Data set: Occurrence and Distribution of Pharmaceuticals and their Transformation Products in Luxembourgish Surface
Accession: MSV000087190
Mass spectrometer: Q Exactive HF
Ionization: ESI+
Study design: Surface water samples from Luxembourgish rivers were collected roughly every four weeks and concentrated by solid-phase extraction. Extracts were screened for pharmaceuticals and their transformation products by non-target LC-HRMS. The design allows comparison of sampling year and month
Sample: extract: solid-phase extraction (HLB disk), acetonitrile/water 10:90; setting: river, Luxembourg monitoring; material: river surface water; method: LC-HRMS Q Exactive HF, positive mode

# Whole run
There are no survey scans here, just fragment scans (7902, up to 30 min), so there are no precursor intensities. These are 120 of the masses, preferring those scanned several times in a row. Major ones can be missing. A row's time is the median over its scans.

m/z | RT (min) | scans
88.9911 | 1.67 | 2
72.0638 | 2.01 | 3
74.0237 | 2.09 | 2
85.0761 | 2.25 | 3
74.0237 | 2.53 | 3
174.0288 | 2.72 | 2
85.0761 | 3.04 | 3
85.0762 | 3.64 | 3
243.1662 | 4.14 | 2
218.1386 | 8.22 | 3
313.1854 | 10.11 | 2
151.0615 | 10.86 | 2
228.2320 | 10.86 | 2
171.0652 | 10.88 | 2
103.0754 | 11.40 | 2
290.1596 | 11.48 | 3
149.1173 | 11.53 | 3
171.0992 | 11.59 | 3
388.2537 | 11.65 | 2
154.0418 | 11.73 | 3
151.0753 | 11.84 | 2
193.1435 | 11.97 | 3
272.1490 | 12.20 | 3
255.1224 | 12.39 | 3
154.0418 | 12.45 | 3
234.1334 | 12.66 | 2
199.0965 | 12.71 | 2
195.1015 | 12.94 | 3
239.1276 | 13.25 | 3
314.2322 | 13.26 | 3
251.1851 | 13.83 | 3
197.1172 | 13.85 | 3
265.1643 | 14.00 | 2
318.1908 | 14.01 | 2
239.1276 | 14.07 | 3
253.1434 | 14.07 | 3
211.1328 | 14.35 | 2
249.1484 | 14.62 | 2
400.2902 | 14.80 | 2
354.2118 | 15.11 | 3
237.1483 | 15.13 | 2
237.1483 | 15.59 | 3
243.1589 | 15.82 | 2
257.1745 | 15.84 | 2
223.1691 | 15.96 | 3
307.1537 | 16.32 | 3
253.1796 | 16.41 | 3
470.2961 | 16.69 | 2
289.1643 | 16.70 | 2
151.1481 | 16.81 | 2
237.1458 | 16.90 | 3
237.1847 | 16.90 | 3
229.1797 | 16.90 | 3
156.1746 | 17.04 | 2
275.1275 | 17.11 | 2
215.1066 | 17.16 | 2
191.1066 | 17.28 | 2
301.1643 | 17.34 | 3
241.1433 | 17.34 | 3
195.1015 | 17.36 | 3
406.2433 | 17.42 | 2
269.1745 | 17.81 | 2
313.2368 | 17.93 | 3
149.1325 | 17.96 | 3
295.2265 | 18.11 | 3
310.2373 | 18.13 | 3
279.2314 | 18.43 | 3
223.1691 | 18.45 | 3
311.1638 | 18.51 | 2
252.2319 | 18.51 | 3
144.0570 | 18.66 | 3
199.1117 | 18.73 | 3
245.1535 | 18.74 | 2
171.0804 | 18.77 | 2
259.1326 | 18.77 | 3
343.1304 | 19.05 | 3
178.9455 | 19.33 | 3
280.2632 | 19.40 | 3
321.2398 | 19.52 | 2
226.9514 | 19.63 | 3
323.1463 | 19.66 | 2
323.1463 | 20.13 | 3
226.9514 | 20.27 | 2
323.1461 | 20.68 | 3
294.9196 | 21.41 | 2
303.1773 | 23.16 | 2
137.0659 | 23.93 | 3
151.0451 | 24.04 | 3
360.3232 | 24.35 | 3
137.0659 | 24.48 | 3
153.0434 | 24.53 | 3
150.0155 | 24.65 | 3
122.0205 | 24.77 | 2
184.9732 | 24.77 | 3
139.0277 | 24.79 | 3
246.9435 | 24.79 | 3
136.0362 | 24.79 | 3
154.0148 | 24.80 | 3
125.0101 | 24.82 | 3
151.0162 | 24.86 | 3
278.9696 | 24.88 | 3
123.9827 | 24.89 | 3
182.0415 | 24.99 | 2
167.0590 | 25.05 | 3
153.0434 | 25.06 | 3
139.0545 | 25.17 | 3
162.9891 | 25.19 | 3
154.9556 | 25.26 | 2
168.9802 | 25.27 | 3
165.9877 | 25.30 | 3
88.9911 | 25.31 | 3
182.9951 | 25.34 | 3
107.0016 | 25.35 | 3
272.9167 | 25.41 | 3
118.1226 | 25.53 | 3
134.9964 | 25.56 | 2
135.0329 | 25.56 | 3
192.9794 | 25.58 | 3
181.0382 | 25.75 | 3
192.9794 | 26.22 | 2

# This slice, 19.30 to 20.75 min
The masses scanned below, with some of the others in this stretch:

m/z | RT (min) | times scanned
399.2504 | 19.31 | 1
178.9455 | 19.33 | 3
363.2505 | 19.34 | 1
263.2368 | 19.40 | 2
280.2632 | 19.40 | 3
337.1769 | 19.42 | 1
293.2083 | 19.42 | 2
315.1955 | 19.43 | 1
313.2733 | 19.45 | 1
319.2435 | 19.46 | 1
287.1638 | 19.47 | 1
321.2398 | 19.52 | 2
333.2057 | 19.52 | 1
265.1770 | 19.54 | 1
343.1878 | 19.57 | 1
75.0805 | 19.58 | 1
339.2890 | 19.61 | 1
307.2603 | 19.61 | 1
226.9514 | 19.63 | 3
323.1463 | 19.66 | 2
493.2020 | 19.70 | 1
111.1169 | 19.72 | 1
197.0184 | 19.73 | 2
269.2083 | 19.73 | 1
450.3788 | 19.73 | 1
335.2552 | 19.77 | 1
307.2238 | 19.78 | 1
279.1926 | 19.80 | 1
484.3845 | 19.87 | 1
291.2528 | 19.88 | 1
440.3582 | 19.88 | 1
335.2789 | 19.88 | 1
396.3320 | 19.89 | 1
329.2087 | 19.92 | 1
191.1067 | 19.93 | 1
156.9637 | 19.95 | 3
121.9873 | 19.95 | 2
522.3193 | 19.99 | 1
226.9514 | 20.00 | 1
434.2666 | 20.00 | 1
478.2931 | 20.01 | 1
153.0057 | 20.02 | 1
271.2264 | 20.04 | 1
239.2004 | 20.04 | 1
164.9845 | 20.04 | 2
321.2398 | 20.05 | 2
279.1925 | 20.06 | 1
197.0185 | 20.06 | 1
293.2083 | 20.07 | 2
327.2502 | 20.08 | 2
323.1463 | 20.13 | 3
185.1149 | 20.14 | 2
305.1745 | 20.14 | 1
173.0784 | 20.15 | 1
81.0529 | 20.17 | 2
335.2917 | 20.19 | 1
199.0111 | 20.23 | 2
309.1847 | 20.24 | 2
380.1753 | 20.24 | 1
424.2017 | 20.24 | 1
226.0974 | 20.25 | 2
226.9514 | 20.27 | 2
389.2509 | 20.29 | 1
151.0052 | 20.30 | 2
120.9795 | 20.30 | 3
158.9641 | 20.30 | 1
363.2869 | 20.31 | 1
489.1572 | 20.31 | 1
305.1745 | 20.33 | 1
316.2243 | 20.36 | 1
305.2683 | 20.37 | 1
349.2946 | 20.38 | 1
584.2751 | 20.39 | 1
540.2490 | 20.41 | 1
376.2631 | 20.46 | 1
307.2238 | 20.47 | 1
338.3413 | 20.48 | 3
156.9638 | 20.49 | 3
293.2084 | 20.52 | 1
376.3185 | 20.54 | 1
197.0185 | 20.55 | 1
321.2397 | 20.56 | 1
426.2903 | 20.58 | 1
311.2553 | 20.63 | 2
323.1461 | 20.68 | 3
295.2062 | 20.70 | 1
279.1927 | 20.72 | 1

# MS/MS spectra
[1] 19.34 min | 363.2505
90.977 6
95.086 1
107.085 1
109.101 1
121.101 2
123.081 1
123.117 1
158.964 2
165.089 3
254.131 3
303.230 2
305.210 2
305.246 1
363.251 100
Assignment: Tentative composition C20H36NaO4+. Confidence 0.81.
Peak assignments:
  m/z 363.251 precursor
  m/z 305.246 C18H34NaO2+ (loss of C2H2O2)
  m/z 305.210 C17H30NaO3+ (loss of C3H6O)
  m/z 303.230 C18H32NaO2+ (loss of C2H4O2)
  m/z 165.089 C8H14NaO2+
  m/z 123.117 C9H15+
  m/z 123.081 C8H11O+
  m/z 121.101 C9H13+
  m/z 109.101 C8H13+
  m/z 107.085 C8H11+
  m/z 95.086 C7H11+

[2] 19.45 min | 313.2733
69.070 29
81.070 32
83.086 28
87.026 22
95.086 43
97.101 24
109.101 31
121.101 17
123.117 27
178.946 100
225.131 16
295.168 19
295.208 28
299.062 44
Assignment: The ion is C19H37O3+. Confidence 1.00.
Peak assignments:
  m/z 123.117 C9H15+
  m/z 121.101 C9H13+
  m/z 109.101 C8H13+
  m/z 97.101 C7H13+
  m/z 95.086 C7H11+
  m/z 83.086 C6H11+
  m/z 81.070 C6H9+
  m/z 69.070 C5H9+

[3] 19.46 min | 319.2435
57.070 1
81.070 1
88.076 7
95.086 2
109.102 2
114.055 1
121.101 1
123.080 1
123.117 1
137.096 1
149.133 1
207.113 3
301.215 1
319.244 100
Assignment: Small ions: 149.133 C11H17+, 123.117 C9H15+, 121.101 C9H13+, 114.055 C5H8NO2+, 109.102 C8H13+, 95.086 C7H11+, 88.076 C4H10NO+, 81.070 C6H9+, 57.070 C4H9+. No formula scored well. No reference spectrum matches.

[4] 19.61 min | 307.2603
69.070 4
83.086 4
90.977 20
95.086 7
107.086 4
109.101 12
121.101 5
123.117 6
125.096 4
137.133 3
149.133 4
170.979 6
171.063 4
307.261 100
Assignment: Small ions: 107.086 C8H11+, 95.086 C7H11+, 83.086 C6H11+, 69.070 C5H9+. No formula scored well. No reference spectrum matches.

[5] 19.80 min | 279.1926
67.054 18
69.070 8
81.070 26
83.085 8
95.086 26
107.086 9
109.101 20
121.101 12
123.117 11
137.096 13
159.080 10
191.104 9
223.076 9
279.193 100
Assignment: Tentative composition C15H28NaO3+. Confidence 0.55.
Peak assignments:
  m/z 279.193 precursor
  m/z 191.104 C10H16NaO2+ (loss of C5H12O)
  m/z 137.096 C9H13O+
  m/z 123.117 C9H15+
  m/z 121.101 C9H13+
  m/z 109.101 C8H13+
  m/z 107.086 C8H11+
  m/z 95.086 C7H11+
  m/z 83.085 C6H11+
  m/z 81.070 C6H9+
  m/z 69.070 C5H9+
  m/z 67.054 C5H7+

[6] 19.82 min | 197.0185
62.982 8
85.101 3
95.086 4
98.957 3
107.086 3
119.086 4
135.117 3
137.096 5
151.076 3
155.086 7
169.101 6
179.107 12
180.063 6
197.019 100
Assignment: No formula scored well. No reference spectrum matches.

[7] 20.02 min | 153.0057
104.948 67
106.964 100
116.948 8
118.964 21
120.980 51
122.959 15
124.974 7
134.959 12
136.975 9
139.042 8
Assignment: Reads as inorganic or metal-containing ion. Confidence 0.80.

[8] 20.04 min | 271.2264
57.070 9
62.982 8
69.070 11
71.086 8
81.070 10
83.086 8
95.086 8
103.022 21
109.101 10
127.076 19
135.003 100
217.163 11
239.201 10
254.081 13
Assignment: Tentative composition C16H31O3+. The call may need more than this one scan.

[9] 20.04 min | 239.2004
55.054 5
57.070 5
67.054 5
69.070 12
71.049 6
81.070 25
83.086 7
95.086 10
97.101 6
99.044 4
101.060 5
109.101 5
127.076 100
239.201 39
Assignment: C15H27O2+; most likely C15H26O2 as [M+H]+. No structure assigned. Confidence 0.84.
Peak assignments:
  m/z 239.201 precursor
  m/z 127.076 C7H11O2+
  m/z 109.101 C8H13+
  m/z 101.060 C5H9O2+
  m/z 99.044 C5H7O2+
  m/z 97.101 C7H13+
  m/z 95.086 C7H11+
  m/z 83.086 C6H11+
  m/z 81.070 C6H9+
  m/z 71.049 C4H7O+
  m/z 69.070 C5H9+
  m/z 67.054 C5H7+
  m/z 57.070 C4H9+
  m/z 55.054 C4H7+

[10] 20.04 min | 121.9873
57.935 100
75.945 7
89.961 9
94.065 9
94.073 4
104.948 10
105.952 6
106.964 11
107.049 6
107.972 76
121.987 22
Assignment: Reads as inorganic or metal-containing ion. Confidence 0.80.

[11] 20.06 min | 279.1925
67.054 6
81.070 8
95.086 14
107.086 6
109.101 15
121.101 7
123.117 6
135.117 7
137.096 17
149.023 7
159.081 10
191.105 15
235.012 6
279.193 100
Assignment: Small ions: 123.117 C9H15+, 109.101 C8H13+, 95.086 C7H11+, 81.070 C6H9+, 67.054 C5H7+. No formula scored well. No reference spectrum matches.

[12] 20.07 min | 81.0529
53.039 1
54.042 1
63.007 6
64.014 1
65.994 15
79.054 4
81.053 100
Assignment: Tentative composition C5H6N+. What was isolated is the M+1 isotope of that ion.

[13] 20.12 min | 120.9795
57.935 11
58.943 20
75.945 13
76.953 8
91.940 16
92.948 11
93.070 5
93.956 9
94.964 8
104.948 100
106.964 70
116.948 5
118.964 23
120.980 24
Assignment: Reads as inorganic or metal-containing ion. Confidence 0.80.

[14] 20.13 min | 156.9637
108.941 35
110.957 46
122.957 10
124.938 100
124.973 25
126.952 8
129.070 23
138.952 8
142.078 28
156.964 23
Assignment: Reads as inorganic or metal-containing ion. Confidence 0.80.

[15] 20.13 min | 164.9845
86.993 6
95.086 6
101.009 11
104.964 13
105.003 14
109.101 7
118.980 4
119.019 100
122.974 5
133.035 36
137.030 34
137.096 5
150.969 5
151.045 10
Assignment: Precursor loses C2H4O2 to 104.964. No formula scored well. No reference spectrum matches.

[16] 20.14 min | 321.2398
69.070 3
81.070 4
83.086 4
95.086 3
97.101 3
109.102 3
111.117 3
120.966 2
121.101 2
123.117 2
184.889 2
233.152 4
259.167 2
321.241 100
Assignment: Tentative composition C18H34NaO3+. The call may need more than this one scan. Confidence 0.53.
Peak assignments:
  m/z 321.241 precursor
  m/z 233.152 C13H22NaO2+ (loss of C5H12O)
  m/z 123.117 C9H15+
  m/z 121.101 C9H13+
  m/z 111.117 C8H15+
  m/z 109.102 C8H13+
  m/z 97.101 C7H13+
  m/z 95.086 C7H11+
  m/z 83.086 C6H11+
  m/z 81.070 C6H9+
  m/z 69.070 C5H9+

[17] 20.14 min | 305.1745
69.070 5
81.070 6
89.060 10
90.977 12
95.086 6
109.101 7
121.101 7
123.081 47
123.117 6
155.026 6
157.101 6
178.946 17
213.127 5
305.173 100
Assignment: Tentative composition C18H25O4+. Confidence 0.79.
Peak assignments:
  m/z 305.173 precursor
  m/z 213.127 C15H17O+ (loss of C3H8O3)
  m/z 157.101 C12H13+
  m/z 123.117 C9H15+
  m/z 123.081 C8H11O+
  m/z 121.101 C9H13+
  m/z 109.101 C8H13+
  m/z 95.086 C7H11+
  m/z 81.070 C6H9+
  m/z 69.070 C5H9+

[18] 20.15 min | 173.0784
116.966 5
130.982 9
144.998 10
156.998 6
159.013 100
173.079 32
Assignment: Tentative composition C6H14NaO4+. Another ion of the same compound would help confirm this. Some main peaks are unassigned, so the spectrum may be mixed.

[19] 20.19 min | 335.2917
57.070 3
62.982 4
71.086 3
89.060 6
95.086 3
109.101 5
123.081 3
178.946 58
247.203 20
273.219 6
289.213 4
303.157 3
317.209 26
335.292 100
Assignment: Small ions: 109.101 C8H13+, 95.086 C7H11+, 89.060 C4H9O2+, 71.086 C5H11+, 57.070 C4H9+. No formula scored well. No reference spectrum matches.

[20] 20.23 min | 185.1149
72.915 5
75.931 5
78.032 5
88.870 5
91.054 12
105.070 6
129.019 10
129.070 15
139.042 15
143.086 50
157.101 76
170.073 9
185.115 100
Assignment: No formula scored well. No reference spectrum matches.

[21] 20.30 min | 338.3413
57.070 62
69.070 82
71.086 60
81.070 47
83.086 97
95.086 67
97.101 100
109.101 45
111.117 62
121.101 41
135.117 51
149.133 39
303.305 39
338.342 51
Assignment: C22H44NO+; most likely C22H43NO as [M+H]+. No structure assigned. Confidence 0.95. Class: Fatty Acyls.
Peak assignments:
  m/z 338.342 precursor
  m/z 303.305 C22H39+ (loss of H2O + NH3)
  m/z 149.133 C11H17+
  m/z 135.117 C10H15+
  m/z 121.101 C9H13+
  m/z 111.117 C8H15+
  m/z 109.101 C8H13+
  m/z 97.101 C7H13+
  m/z 95.086 C7H11+
  m/z 83.086 C6H11+
  m/z 81.070 C6H9+
  m/z 71.086 C5H11+
  m/z 69.070 C5H9+
  m/z 57.070 C4H9+

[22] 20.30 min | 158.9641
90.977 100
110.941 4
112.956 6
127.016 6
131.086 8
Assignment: Reads as salt cluster ion. Confidence 0.80.

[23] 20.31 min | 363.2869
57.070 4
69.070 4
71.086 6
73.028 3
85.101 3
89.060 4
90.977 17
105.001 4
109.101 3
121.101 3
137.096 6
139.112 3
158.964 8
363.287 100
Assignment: Small ions: 139.112 C9H15O+, 137.096 C9H13O+, 121.101 C9H13+, 109.101 C8H13+, 89.060 C4H9O2+, 85.101 C6H13+, 73.028 C3H5O2+, 71.086 C5H11+, 69.070 C5H9+, 57.070 C4H9+. Possible markers: 89.060 (polyethylene glycol unit). No formula scored well. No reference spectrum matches.

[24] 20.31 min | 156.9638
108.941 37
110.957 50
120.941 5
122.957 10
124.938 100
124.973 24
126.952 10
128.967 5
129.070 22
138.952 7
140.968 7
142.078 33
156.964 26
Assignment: Reads as inorganic or metal-containing ion. Confidence 0.80.

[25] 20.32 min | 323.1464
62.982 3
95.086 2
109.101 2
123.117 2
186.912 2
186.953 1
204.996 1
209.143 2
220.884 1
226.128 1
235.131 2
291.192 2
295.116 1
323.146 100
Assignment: Tentative composition C15H24NaO6+. The call may need more than this one scan.

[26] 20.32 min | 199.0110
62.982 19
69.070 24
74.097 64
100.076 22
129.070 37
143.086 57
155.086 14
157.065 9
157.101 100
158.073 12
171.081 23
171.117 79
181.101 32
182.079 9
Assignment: Likely nickel adduct ion: NiC4H13O5+. A better scan would help confirm this. Confidence 0.72.

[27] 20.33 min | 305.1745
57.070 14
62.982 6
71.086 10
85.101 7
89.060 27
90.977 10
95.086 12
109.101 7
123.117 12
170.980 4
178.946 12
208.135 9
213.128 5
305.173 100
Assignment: Tentative composition C18H25O4+. Confidence 0.73.
Peak assignments:
  m/z 305.173 precursor
  m/z 213.128 C15H17O+ (loss of C3H8O3)
  m/z 123.117 C9H15+
  m/z 109.101 C8H13+
  m/z 95.086 C7H11+
  m/z 85.101 C6H13+
  m/z 71.086 C5H11+
  m/z 57.070 C4H9+

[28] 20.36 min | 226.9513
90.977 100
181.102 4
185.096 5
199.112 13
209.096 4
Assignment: Reads as salt cluster ion. Confidence 0.97.

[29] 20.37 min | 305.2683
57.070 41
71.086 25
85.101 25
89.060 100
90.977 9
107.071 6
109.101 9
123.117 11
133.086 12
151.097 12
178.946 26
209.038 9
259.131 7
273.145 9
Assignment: [M+H]+ of C17H36O4; a weak lead is 2-[2-(2-undecoxyethoxy)ethoxy]ethanol, CCCCCCCCCCCOCCOCCOCCO or something close to it. Confidence 0.67. Class: Organooxygen compounds.
Peak assignments:
  m/z 151.097 C6H15O4+
  m/z 123.117 C9H15+
  m/z 109.101 C8H13+
  m/z 107.071 C4H11O3+
  m/z 85.101 C6H13+
  m/z 71.086 C5H11+
  m/z 57.070 C4H9+

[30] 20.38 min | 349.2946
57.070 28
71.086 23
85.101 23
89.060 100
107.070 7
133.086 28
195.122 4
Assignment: [M+H]+ of C19H40O5; probably 2-[2-[2-(2-undecoxyethoxy)ethoxy]ethoxy]ethanol, CCCCCCCCCCCOCCOCCOCCOCCO or a near isomer. Confidence 0.72. Class: Organooxygen compounds.
Peak assignments:
  m/z 107.070 C4H11O3+
  m/z 85.101 C6H13+
  m/z 71.086 C5H11+
  m/z 57.070 C4H9+

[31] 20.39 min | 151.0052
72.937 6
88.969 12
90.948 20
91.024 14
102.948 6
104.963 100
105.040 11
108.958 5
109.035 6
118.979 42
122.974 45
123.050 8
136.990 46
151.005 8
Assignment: Likely iron adduct ion: FeC3H11O3+. Confidence 0.97.

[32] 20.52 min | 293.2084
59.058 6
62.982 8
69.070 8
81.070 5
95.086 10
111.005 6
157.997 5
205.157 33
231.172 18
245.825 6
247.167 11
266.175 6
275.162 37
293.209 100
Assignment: Precursor loses C2H6O to 247.167. Small ions: 95.086 C7H11+, 81.070 C6H9+, 69.070 C5H9+. No formula scored well. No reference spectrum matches.

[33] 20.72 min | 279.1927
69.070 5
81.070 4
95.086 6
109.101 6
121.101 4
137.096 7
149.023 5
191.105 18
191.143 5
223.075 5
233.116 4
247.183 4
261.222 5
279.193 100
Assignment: Small ions: 109.101 C8H13+, 95.086 C7H11+, 81.070 C6H9+, 69.070 C5H9+. No formula scored well. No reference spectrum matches.

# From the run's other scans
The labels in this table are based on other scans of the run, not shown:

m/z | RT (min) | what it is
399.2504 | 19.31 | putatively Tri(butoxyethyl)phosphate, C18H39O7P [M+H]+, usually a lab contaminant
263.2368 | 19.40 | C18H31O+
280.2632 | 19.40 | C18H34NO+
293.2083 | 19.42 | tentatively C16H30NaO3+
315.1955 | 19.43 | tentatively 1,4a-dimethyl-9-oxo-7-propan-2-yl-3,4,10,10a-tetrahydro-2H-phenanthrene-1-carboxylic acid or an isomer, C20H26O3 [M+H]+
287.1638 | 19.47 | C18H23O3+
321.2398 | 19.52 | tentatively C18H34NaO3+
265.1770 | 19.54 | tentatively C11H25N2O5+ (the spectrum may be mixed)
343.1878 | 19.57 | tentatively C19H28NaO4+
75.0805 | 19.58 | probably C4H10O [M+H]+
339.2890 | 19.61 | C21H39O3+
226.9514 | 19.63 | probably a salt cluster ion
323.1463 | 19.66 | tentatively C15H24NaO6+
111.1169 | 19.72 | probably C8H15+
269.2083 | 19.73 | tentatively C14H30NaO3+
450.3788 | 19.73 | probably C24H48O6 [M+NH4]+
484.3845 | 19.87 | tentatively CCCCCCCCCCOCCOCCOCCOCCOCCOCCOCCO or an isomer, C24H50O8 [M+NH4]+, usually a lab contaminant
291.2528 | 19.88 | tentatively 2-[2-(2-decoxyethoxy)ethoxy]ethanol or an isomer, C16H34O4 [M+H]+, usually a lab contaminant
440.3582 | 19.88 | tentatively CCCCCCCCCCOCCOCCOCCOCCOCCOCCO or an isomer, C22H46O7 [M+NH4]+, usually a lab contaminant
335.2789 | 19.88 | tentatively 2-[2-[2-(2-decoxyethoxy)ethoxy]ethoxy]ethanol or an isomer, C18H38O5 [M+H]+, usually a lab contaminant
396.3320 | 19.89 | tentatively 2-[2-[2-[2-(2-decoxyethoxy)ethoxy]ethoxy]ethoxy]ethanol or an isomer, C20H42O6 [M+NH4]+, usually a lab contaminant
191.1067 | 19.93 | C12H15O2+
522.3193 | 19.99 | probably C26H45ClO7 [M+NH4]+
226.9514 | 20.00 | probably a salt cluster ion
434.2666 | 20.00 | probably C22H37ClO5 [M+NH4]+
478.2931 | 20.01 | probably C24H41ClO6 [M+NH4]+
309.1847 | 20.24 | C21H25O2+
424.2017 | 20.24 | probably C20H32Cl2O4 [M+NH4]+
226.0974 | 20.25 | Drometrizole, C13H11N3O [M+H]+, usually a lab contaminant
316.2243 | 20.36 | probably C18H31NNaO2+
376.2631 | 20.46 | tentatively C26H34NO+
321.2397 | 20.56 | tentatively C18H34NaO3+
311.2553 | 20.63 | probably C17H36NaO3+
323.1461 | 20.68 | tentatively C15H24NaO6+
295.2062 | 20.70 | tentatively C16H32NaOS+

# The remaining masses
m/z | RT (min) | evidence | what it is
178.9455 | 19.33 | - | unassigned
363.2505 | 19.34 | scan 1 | tentatively C20H36NaO4+
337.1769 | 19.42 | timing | probably [M+Na]+ of the molecule that gives 315.1955 (C20H26O3)
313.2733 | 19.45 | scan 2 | C19H37O3+
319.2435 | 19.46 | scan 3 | unassigned
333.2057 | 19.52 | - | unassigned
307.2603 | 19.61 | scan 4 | unassigned
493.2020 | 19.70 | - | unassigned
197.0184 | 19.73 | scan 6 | unassigned
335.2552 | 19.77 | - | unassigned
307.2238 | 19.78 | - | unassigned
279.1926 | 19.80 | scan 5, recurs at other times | tentatively C15H28NaO3+ (perhaps background, or a peak's tail)
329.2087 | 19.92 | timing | probably [M+K]+ of the molecule that gives 291.2528 (tentatively 2-[2-(2-decoxyethoxy)ethoxy]ethanol or an isomer), usually a lab contaminant
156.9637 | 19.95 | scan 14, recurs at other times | probably an inorganic or metal-containing ion (perhaps background, or a peak's tail)
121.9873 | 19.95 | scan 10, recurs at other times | probably an inorganic or metal-containing ion (perhaps background, or a peak's tail)
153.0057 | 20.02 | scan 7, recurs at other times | probably an inorganic or metal-containing ion (perhaps background, or a peak's tail)
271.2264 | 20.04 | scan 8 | tentatively C16H31O3+
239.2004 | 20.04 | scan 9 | probably C15H26O2 [M+H]+
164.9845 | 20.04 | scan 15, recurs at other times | unassigned (perhaps background, or a peak's tail)
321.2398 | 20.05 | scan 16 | tentatively C18H34NaO3+
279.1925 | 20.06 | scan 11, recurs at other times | unassigned (perhaps background, or a peak's tail)
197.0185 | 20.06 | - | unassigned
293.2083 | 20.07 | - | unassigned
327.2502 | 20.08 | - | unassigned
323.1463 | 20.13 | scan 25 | tentatively C15H24NaO6+
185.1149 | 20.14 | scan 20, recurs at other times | unassigned (perhaps background, or a peak's tail)
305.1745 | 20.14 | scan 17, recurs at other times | tentatively C18H25O4+ (perhaps background, or a peak's tail)
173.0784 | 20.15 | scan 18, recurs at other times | tentatively C6H14NaO4+ (the spectrum may be mixed) (perhaps background, or a peak's tail)
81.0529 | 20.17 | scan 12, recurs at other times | perhaps an isotope peak of C5H6N+ (perhaps background, or a peak's tail)
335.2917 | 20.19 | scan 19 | unassigned
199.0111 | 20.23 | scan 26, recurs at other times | probably a nickel adduct ion (perhaps background, or a peak's tail)
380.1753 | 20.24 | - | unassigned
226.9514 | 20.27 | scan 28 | probably a salt cluster ion
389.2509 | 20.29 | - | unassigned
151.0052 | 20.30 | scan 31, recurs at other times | probably an iron adduct ion (perhaps background, or a peak's tail)
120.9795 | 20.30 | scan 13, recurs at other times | probably an inorganic or metal-containing ion (perhaps background, or a peak's tail)
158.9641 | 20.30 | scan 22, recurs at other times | probably a salt cluster ion (perhaps background, or a peak's tail)
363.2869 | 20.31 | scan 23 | unassigned
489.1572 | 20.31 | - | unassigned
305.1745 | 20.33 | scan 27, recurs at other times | tentatively C18H25O4+ (perhaps background, or a peak's tail)
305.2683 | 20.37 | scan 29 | tentatively 2-[2-(2-undecoxyethoxy)ethoxy]ethanol or an isomer, C17H36O4 [M+H]+, usually a lab contaminant
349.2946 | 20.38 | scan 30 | likely 2-[2-[2-(2-undecoxyethoxy)ethoxy]ethoxy]ethanol or an isomer, C19H40O5 [M+H]+, usually a lab contaminant
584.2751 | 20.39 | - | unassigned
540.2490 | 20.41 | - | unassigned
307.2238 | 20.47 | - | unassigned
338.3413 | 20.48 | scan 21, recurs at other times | probably C22H43NO [M+H]+ (perhaps background, or a peak's tail)
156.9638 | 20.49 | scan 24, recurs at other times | probably an inorganic or metal-containing ion (perhaps background, or a peak's tail)
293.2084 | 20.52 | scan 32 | unassigned
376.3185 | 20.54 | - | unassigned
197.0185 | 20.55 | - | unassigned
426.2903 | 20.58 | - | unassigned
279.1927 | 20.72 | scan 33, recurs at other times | unassigned (perhaps background, or a peak's tail)

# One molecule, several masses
- At 19.43 min, 2 masses probably come from one molecule, tentatively 1,4a-dimethyl-9-oxo-7-propan-2-yl-3,4,10,10a-tetrahydro-2H-phenanthrene-1-carboxylic acid or an isomer (C20H26O3): 315.1955 [M+H]+ and 337.1769 [M+Na]+.
- At 19.88 min, 2 masses probably come from one molecule, tentatively 2-[2-(2-decoxyethoxy)ethoxy]ethanol or an isomer (C16H34O4), usually a lab contaminant: 291.2528 [M+H]+ and 329.2087 [M+K]+.